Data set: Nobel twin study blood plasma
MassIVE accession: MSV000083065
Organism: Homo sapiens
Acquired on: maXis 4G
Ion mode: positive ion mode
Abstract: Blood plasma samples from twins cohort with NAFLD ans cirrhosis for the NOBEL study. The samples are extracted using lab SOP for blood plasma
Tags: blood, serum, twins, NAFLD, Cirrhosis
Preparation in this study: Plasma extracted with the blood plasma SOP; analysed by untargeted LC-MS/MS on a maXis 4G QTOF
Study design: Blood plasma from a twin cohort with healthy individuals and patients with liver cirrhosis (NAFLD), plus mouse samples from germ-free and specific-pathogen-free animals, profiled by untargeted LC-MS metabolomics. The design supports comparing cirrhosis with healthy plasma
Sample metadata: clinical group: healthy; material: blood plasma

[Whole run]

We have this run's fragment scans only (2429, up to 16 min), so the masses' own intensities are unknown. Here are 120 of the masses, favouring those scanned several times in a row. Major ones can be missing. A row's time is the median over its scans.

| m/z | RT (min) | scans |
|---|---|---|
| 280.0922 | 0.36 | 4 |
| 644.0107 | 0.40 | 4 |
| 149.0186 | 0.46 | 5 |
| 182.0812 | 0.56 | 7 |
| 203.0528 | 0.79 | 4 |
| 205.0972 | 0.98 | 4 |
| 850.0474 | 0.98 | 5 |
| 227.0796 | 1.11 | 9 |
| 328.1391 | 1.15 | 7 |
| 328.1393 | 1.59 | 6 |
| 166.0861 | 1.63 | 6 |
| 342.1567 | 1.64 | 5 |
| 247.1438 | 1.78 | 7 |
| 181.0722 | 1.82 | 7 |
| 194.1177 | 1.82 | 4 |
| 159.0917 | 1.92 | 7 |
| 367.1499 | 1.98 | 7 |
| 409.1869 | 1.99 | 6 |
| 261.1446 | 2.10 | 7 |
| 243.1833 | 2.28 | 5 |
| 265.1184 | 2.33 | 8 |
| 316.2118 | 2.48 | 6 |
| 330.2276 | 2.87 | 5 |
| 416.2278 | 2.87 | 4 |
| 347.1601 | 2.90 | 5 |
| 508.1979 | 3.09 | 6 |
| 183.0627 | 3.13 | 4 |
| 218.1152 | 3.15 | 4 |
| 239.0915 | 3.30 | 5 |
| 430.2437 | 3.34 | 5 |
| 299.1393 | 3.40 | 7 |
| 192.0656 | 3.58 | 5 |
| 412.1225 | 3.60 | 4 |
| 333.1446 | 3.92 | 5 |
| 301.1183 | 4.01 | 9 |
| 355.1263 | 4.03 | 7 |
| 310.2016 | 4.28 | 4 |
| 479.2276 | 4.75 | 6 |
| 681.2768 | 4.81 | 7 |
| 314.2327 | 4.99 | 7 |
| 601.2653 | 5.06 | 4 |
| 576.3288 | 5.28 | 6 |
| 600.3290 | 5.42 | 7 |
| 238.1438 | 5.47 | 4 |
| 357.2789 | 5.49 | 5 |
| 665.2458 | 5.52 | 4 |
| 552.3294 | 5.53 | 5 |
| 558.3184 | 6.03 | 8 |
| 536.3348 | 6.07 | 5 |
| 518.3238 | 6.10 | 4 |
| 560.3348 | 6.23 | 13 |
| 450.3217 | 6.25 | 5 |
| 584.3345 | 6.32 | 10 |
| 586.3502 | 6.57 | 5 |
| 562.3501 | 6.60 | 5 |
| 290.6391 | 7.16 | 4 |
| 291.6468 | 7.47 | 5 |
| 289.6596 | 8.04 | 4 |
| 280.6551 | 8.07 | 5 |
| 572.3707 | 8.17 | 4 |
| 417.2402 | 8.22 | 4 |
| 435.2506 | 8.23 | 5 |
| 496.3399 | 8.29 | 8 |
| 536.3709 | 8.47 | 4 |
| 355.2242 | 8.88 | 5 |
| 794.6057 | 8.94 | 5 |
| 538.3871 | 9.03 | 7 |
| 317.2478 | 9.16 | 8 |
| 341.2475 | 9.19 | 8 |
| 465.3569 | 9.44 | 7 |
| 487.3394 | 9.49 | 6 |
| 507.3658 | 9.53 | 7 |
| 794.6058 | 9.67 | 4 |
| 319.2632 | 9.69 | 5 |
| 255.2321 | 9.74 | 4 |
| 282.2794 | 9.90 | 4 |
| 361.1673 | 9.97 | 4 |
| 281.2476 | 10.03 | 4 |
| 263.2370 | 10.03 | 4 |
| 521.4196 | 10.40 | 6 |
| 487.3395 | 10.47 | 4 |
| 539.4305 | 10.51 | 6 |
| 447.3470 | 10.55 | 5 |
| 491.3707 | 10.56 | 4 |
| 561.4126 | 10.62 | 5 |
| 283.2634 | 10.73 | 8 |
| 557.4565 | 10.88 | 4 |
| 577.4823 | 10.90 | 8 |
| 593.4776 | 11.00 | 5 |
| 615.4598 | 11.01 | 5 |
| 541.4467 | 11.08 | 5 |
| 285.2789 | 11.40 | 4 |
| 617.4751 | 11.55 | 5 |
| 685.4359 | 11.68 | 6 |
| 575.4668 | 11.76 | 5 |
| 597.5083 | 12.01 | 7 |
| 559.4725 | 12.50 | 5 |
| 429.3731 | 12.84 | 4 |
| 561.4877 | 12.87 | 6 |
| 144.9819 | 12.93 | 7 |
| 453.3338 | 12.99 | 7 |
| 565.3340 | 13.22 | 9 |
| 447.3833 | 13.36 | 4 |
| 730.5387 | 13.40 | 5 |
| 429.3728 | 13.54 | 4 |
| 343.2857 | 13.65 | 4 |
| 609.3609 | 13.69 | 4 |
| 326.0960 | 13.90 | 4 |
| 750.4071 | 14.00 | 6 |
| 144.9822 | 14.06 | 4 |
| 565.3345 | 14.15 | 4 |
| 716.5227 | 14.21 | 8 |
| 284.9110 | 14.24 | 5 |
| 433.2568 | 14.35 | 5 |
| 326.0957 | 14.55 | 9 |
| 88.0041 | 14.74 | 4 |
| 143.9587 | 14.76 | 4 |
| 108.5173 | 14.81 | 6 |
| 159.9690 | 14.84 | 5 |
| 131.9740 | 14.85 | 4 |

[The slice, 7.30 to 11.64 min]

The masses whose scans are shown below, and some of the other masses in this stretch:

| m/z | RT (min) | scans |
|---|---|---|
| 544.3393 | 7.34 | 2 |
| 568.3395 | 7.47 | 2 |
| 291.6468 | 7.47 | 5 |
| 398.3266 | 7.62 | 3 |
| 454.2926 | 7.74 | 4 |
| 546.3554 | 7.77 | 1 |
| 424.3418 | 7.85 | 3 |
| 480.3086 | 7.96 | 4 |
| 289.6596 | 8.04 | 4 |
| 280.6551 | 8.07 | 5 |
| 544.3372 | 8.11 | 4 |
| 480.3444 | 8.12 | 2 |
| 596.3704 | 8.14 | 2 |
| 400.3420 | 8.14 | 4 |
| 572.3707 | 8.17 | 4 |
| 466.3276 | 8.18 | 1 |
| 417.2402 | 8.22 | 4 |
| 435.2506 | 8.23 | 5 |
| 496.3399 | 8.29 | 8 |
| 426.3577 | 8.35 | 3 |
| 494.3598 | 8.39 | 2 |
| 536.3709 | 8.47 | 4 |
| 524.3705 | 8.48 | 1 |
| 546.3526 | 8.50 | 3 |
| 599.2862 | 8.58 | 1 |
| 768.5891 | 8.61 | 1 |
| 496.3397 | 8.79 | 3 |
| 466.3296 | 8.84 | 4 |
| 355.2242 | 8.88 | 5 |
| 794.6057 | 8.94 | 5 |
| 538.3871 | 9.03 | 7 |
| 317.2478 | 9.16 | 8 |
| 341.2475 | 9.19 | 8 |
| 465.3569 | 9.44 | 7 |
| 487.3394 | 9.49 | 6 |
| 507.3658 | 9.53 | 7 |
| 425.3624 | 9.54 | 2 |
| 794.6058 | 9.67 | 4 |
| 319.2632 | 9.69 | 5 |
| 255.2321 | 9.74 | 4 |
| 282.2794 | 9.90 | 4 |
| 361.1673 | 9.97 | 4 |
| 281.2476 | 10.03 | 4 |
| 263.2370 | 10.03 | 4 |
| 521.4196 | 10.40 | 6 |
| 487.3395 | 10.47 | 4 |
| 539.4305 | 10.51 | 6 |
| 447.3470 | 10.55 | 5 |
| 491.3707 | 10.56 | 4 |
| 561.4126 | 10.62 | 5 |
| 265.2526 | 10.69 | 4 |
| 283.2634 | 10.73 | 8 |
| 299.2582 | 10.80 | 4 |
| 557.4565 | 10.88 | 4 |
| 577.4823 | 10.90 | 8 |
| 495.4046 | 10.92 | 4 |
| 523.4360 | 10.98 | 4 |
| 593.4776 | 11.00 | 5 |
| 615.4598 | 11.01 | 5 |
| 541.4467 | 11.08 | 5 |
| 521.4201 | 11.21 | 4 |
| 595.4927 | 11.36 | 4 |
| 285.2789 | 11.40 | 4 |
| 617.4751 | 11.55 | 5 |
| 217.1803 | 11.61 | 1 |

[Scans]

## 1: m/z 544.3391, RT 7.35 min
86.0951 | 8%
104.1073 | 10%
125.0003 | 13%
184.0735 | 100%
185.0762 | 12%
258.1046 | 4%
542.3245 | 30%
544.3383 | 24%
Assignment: LPC 20:4, C28H50NO7P, [M+H]+; lysophosphatidylcholine by its class-specific fragments. Double-bond position and branching are not determined.
Assigned peaks: 104.1073 = C5H14NO+; 125.0003 = C2H6O4P+; 184.0735 = C5H15NO4P+; 544.3383 = precursor

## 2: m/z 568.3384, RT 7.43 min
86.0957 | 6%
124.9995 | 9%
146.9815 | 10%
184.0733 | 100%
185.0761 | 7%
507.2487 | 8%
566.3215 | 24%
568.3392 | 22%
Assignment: The ion is C30H51NO7P+. Estimated probability 0.99. Likely class: Glycerophospholipids.
Assigned peaks: 86.0957 = C5H12N+; 124.9995 = C2H6O4P+; 184.0733 = C5H15NO4P+; 568.3392 = precursor

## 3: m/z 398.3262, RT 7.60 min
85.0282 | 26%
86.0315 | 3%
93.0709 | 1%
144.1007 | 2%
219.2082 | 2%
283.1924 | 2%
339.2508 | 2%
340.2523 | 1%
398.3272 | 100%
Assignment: Fragments are those of a acylcarnitine. Mass fits CAR 16:1, C23H43NO4, as [M+H]+.
Assigned peaks: 85.0282 = C4H5O2+; 398.3272 = precursor

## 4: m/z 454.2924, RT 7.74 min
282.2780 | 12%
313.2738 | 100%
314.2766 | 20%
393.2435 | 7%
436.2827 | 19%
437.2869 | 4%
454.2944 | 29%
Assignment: Level 3: LPE 16:0 | C21H44NO7P | [M+H]+.
Assigned peaks: 282.2780 = C18H36NO+ (C3H9O6P lost); 313.2738 = C19H37O3+ (C2H8NO4P lost); 436.2827 = C21H43NO6P+ (H2O lost); 454.2944 = precursor

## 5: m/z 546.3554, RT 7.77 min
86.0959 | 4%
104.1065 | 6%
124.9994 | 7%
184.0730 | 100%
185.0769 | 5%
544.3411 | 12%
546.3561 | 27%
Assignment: Level 3: LPC 20:3 | C28H52NO7P | [M+H]+. Double-bond position and branching are not determined.
Assigned peaks: 86.0959 = C5H12N+; 104.1065 = C5H14NO+; 124.9994 = C2H6O4P+; 184.0730 = C5H15NO4P+; 546.3561 = precursor

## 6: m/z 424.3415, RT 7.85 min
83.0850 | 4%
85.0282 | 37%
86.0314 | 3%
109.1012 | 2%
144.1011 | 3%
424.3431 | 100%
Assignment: The ion is C25H46NO4+. Estimated probability 1.00.
Assigned peaks: 83.0850 = C6H11+; 85.0282 = C4H5O2+; 109.1012 = C8H13+; 144.1011 = C7H14NO2+; 424.3431 = precursor

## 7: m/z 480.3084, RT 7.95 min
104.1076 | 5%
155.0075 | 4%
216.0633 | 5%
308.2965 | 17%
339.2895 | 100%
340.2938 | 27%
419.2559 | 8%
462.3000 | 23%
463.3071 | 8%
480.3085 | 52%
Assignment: Fragments are those of a lysophosphatidylethanolamine. Mass fits LPE 18:1, C23H46NO7P, as [M+H]+.
Assigned peaks: 216.0633 = C5H15NO6P+; 339.2895 = C21H39O3+ (C2H8NO4P lost); 419.2559 = C21H40O6P+ (C2H7NO lost); 480.3085 = precursor

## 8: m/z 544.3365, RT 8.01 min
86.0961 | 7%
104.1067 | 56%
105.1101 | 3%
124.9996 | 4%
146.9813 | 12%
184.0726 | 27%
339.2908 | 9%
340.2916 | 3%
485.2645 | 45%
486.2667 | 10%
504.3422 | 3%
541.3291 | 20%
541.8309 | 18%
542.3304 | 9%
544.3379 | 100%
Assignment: Ion C26H52NNaO7P+, likely [M+Na]+ of C26H52NO7P; structure open. Estimated probability 0.96. Likely class: Glycerophospholipids.
Assigned peaks: 86.0961 = C5H12N+; 104.1067 = C5H14NO+; 146.9813 = C2H5NaO4P+; 339.2908 = C24H37N+•; 485.2645 = C23H43NaO7P+ (C3H9N lost); 544.3379 = precursor

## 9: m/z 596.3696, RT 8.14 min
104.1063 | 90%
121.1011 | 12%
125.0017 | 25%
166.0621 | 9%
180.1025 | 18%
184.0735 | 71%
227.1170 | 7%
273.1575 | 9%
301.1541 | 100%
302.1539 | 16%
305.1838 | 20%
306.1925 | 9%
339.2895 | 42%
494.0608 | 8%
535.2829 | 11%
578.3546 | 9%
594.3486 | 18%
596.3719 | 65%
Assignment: lysophosphatidylcholine; LPC 24:6; C32H54NO7P; [M+H]+.
Assigned peaks: 104.1063 = C5H14NO+; 121.1011 = C9H13+; 166.0621 = C5H13NO3P+; 180.1025 = C10H14NO2+; 184.0735 = C5H15NO4P+; 302.1539 = C21H20NO+; 339.2895 = C21H39O3+; 596.3719 = precursor

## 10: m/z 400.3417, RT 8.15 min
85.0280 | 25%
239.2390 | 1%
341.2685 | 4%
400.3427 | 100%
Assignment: [M+H]+ of CAR 16:0, C23H45NO4 (rule-based lipid annotation).
Assigned peaks: 85.0280 = C4H5O2+; 341.2685 = C20H37O4+ (C3H9N lost); 400.3427 = precursor

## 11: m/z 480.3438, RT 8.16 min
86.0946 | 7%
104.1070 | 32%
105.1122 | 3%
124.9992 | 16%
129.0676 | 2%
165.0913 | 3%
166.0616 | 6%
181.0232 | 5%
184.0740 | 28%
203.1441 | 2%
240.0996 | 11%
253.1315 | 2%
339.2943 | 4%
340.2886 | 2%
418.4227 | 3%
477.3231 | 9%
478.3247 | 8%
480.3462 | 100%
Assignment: Ion C24H51NO6P+, likely [M+H]+ of C24H50NO6P; structure open. Estimated probability 0.93. Likely class: Glycerophospholipids.
Assigned peaks: 104.1070 = C5H14NO+; 124.9992 = C2H6O4P+; 165.0913 = C10H13O2+; 166.0616 = C5H13NO3P+; 184.0740 = C5H15NO4P+; 240.0996 = C8H19NO5P+; 480.3462 = precursor

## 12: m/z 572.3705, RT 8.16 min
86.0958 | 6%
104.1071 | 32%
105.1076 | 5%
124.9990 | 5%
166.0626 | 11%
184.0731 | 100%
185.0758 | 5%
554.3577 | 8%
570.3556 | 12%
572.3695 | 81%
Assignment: lysophosphatidylcholine; LPC 22:4; C30H54NO7P; [M+H]+.
Assigned peaks: 86.0958 = C5H12N+; 104.1071 = C5H14NO+; 124.9990 = C2H6O4P+; 166.0626 = C5H13NO3P+; 184.0731 = C5H15NO4P+; 554.3577 = C30H53NO6P+ (H2O lost); 572.3695 = precursor

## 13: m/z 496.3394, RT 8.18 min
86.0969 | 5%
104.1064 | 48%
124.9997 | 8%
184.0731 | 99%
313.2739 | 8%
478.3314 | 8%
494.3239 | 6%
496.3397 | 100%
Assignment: Lipid: LPC 16:0 (C24H50NO7P, [M+H]+).
Assigned peaks: 86.0969 = C5H12N+; 104.1064 = C5H14NO+; 124.9997 = C2H6O4P+; 184.0731 = C5H15NO4P+; 313.2739 = C19H37O3+ (C5H14NO4P lost); 496.3397 = precursor

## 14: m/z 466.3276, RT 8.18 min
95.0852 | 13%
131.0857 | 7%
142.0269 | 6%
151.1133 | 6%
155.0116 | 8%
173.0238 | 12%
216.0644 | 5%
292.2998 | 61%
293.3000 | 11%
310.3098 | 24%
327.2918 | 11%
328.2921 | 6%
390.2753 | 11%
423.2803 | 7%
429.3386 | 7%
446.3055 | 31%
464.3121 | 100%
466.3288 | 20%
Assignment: The ion is C23H49NO6P+.

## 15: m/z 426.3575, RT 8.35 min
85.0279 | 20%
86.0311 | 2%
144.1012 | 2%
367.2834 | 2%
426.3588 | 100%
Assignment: [M+H]+ of CAR 18:1, C25H47NO4; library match, given at the level the spectrum supports. The chain is known only by its carbons and double bonds.
Assigned peaks: 85.0279 = C4H5O2+; 144.1012 = C7H14NO2+; 367.2834 = C22H39O4+ (C3H9N lost); 426.3588 = precursor

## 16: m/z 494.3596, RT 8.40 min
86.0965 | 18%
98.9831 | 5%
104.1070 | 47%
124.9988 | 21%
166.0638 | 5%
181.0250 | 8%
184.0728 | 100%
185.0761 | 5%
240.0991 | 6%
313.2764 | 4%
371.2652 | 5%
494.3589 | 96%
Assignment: Ion C25H53NO6P+, likely [M+H]+ of C25H52NO6P; structure open. Estimated probability 0.95. Likely class: Glycerophospholipids.
Assigned peaks: 86.0965 = C5H12N+; 98.9831 = H4O4P+; 104.1070 = C5H14NO+; 124.9988 = C2H6O4P+; 181.0250 = C5H10O5P+; 184.0728 = C5H15NO4P+; 240.0991 = C8H19NO5P+; 494.3589 = precursor

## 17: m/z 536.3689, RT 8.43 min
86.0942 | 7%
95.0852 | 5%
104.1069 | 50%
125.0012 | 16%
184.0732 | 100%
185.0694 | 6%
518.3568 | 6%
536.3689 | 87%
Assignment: Fragments are those of a lysophosphatidylcholine. Mass fits LPC 19:1, C27H54NO7P, as [M+H]+.
Assigned peaks: 95.0852 = C7H11+; 104.1069 = C5H14NO+; 184.0732 = C5H15NO4P+; 536.3689 = precursor

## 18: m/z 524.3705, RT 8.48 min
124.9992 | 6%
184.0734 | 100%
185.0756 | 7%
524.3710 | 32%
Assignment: The ion is C26H55NO7P+. Estimated probability 1.00.
Assigned peaks: 124.9992 = C2H6O4P+; 184.0734 = C5H15NO4P+; 524.3710 = precursor

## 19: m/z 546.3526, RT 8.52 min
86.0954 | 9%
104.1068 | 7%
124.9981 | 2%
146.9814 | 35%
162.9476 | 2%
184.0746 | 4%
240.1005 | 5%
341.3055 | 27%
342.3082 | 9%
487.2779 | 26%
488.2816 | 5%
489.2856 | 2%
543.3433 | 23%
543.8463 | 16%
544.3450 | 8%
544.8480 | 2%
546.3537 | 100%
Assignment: Probably LPC 18:0, C26H54NO7P, as [M+Na]+. Estimated probability 0.76.
Assigned peaks: 86.0954 = C5H12N+; 104.1068 = C5H14NO+; 146.9814 = C2H5NaO4P+; 184.0746 = C12H10NO+; 341.3055 = C21H41O3+; 487.2779 = C23H45NaO7P+ (C3H9N lost); 546.3537 = precursor

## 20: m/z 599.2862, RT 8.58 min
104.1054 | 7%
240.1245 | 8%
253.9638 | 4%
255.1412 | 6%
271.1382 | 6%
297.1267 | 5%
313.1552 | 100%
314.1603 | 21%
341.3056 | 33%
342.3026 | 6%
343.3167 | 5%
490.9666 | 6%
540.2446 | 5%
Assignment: The ion is C34H39N4O6+. Estimated probability 0.92.
Assigned peaks: 297.1267 = C22H17O+; 313.1552 = C18H21N2O3+
Chance of each structure for C34H38N4O6 [M+H]+: C=CC1=C(C)C(=O)NC1=Cc1[nH]c(C(C)c2[nH]c(C=C3NC(=O)C(C)=C3C=C)c(C)c2CCC(=O)O)c(CCC(=O)O)c1C, p=0.14; COc1cc(-c2ccc(N(C)CCN(C)c3ccc(-c4cc(OC)c(C(C)=O)c(OC)c4)nc3)cn2)cc(OC)c1C(C)=O, p=0.07; C=CC1=C(C)C(=O)NC1=CC1=NC(C(C)c2[nH]c(C=C3NC(=O)C(C)=C3C=C)c(C)c2CCC(=O)O)C(CCC(=O)O)=C1C, p=0.04; not listed, p=0.75

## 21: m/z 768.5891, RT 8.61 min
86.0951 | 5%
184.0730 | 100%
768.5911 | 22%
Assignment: Lipid: PC O-36:4 (C44H82NO7P, [M+H]+). Sum composition; the individual chains are not resolved.
Assigned peaks: 184.0730 = C5H15NO4P+; 768.5911 = precursor

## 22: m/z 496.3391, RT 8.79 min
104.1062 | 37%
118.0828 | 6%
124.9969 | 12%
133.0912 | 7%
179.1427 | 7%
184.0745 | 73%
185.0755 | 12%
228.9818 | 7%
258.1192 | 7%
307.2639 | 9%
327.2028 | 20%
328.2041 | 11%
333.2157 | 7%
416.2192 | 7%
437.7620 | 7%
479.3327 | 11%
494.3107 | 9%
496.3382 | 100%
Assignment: Level 3: LPC 16:0 | C24H50NO7P | [M+H]+.
Assigned peaks: 104.1062 = C5H14NO+; 179.1427 = C12H19O+; 496.3382 = precursor

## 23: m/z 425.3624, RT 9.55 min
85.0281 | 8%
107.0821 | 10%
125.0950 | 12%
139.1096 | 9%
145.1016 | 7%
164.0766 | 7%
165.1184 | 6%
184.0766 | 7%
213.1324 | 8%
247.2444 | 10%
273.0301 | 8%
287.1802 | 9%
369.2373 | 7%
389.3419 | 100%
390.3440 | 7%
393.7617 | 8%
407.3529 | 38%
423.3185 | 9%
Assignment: The ion is C26H49O4+. Estimated probability 0.95.
Assigned peaks: 85.0281 = C4H5O2+; 125.0950 = C8H13O+; 145.1016 = C11H13+; 389.3419 = C26H45O2+ (2 H2O lost); 407.3529 = C26H47O3+ (H2O lost)

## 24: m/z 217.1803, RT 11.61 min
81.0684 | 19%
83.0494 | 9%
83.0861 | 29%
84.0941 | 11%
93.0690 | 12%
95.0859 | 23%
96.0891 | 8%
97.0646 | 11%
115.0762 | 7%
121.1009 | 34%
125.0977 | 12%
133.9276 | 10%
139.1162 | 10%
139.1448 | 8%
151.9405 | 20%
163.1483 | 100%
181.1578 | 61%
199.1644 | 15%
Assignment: Ion C12H25O3+, likely [M+H]+ of C12H24O3; structure open. Estimated probability 0.95.
Assigned peaks: 83.0494 = C5H7O+; 83.0861 = C6H11+ (C6H14O3 lost); 93.0690 = C7H9+; 95.0859 = C7H11+; 97.0646 = C6H9O+; 115.0762 = C6H11O2+ (C6H14O lost); 121.1009 = C9H13+; 163.1483 = C12H19+ (3 H2O lost); 181.1578 = C12H21O+ (2 H2O lost)

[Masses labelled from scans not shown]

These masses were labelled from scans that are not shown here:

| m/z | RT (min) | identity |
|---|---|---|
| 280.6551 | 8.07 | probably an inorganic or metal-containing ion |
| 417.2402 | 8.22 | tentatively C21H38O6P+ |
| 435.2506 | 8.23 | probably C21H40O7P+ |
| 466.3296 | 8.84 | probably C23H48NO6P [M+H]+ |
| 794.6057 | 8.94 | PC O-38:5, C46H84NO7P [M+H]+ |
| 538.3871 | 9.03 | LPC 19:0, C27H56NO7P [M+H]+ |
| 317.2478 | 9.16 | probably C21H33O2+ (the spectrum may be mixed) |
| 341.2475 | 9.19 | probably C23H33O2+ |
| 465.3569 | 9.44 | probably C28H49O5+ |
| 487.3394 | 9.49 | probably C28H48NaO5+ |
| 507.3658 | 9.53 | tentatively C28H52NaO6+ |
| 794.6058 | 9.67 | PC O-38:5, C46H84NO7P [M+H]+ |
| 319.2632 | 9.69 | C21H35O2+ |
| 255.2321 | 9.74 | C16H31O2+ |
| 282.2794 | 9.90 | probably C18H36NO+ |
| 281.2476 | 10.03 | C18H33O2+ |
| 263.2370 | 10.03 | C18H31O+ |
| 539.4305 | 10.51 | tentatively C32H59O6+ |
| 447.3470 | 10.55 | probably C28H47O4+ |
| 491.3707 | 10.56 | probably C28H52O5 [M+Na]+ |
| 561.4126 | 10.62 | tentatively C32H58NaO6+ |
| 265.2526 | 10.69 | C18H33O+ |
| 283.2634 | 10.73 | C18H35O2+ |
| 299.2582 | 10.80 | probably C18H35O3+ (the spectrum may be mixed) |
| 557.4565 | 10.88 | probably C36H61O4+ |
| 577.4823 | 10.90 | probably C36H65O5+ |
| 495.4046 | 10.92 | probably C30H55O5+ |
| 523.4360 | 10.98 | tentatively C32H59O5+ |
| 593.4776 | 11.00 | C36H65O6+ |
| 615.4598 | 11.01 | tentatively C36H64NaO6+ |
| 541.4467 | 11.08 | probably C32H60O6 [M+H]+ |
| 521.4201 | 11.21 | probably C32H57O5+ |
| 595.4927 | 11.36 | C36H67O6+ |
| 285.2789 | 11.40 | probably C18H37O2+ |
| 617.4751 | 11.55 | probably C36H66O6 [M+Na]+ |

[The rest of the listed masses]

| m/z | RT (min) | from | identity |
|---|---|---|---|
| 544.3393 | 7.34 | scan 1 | LPC 20:4, C28H50NO7P [M+H]+ |
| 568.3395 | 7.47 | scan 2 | C30H51NO7P+ |
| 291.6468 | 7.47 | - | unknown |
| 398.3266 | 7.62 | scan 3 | CAR 16:1, C23H43NO4 [M+H]+ |
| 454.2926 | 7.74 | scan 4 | LPE 16:0, C21H44NO7P [M+H]+ |
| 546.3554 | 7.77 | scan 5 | LPC 20:3, C28H52NO7P [M+H]+ |
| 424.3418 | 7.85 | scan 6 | C25H46NO4+ |
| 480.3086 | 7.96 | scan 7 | LPE 18:1, C23H46NO7P [M+H]+ |
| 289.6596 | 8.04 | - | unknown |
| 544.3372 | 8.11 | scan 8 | probably C26H52NO7P [M+Na]+ |
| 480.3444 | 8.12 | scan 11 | probably C24H50NO6P [M+H]+ |
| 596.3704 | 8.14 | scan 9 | LPC 24:6, C32H54NO7P [M+H]+ |
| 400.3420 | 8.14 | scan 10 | CAR 16:0, C23H45NO4 [M+H]+ |
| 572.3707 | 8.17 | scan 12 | LPC 22:4, C30H54NO7P [M+H]+ |
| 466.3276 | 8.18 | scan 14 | probably C23H49NO6P+ |
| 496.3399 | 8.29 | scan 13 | LPC 16:0, C24H50NO7P [M+H]+ |
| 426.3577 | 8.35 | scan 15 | putatively CAR 18:1, C25H47NO4 [M+H]+ |
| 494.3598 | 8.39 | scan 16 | probably C25H52NO6P [M+H]+ |
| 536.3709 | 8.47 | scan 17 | LPC 19:1, C27H54NO7P [M+H]+ |
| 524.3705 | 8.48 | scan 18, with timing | probably [M+H]+ of the molecule that gives 546.3526 (likely LPC 18:0) |
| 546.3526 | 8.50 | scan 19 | likely LPC 18:0, C26H54NO7P [M+Na]+ |
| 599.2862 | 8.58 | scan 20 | C34H39N4O6+ |
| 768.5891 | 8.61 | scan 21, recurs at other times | PC O-36:4, C44H82NO7P [M+H]+ (perhaps background, or a peak's tail) |
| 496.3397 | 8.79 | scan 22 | LPC 16:0, C24H50NO7P [M+H]+ |
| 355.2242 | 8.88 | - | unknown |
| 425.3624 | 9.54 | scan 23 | C26H49O4+ |
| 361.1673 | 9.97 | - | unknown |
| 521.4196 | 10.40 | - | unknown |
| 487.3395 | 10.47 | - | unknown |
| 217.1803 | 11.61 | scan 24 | probably C12H24O3 [M+H]+ |

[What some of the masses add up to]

- At 8.50 min, 2 masses probably come from one molecule, likely LPC 18:0 (C26H54NO7P): 546.3526 [M+Na]+ and 524.3705 [M+H]+.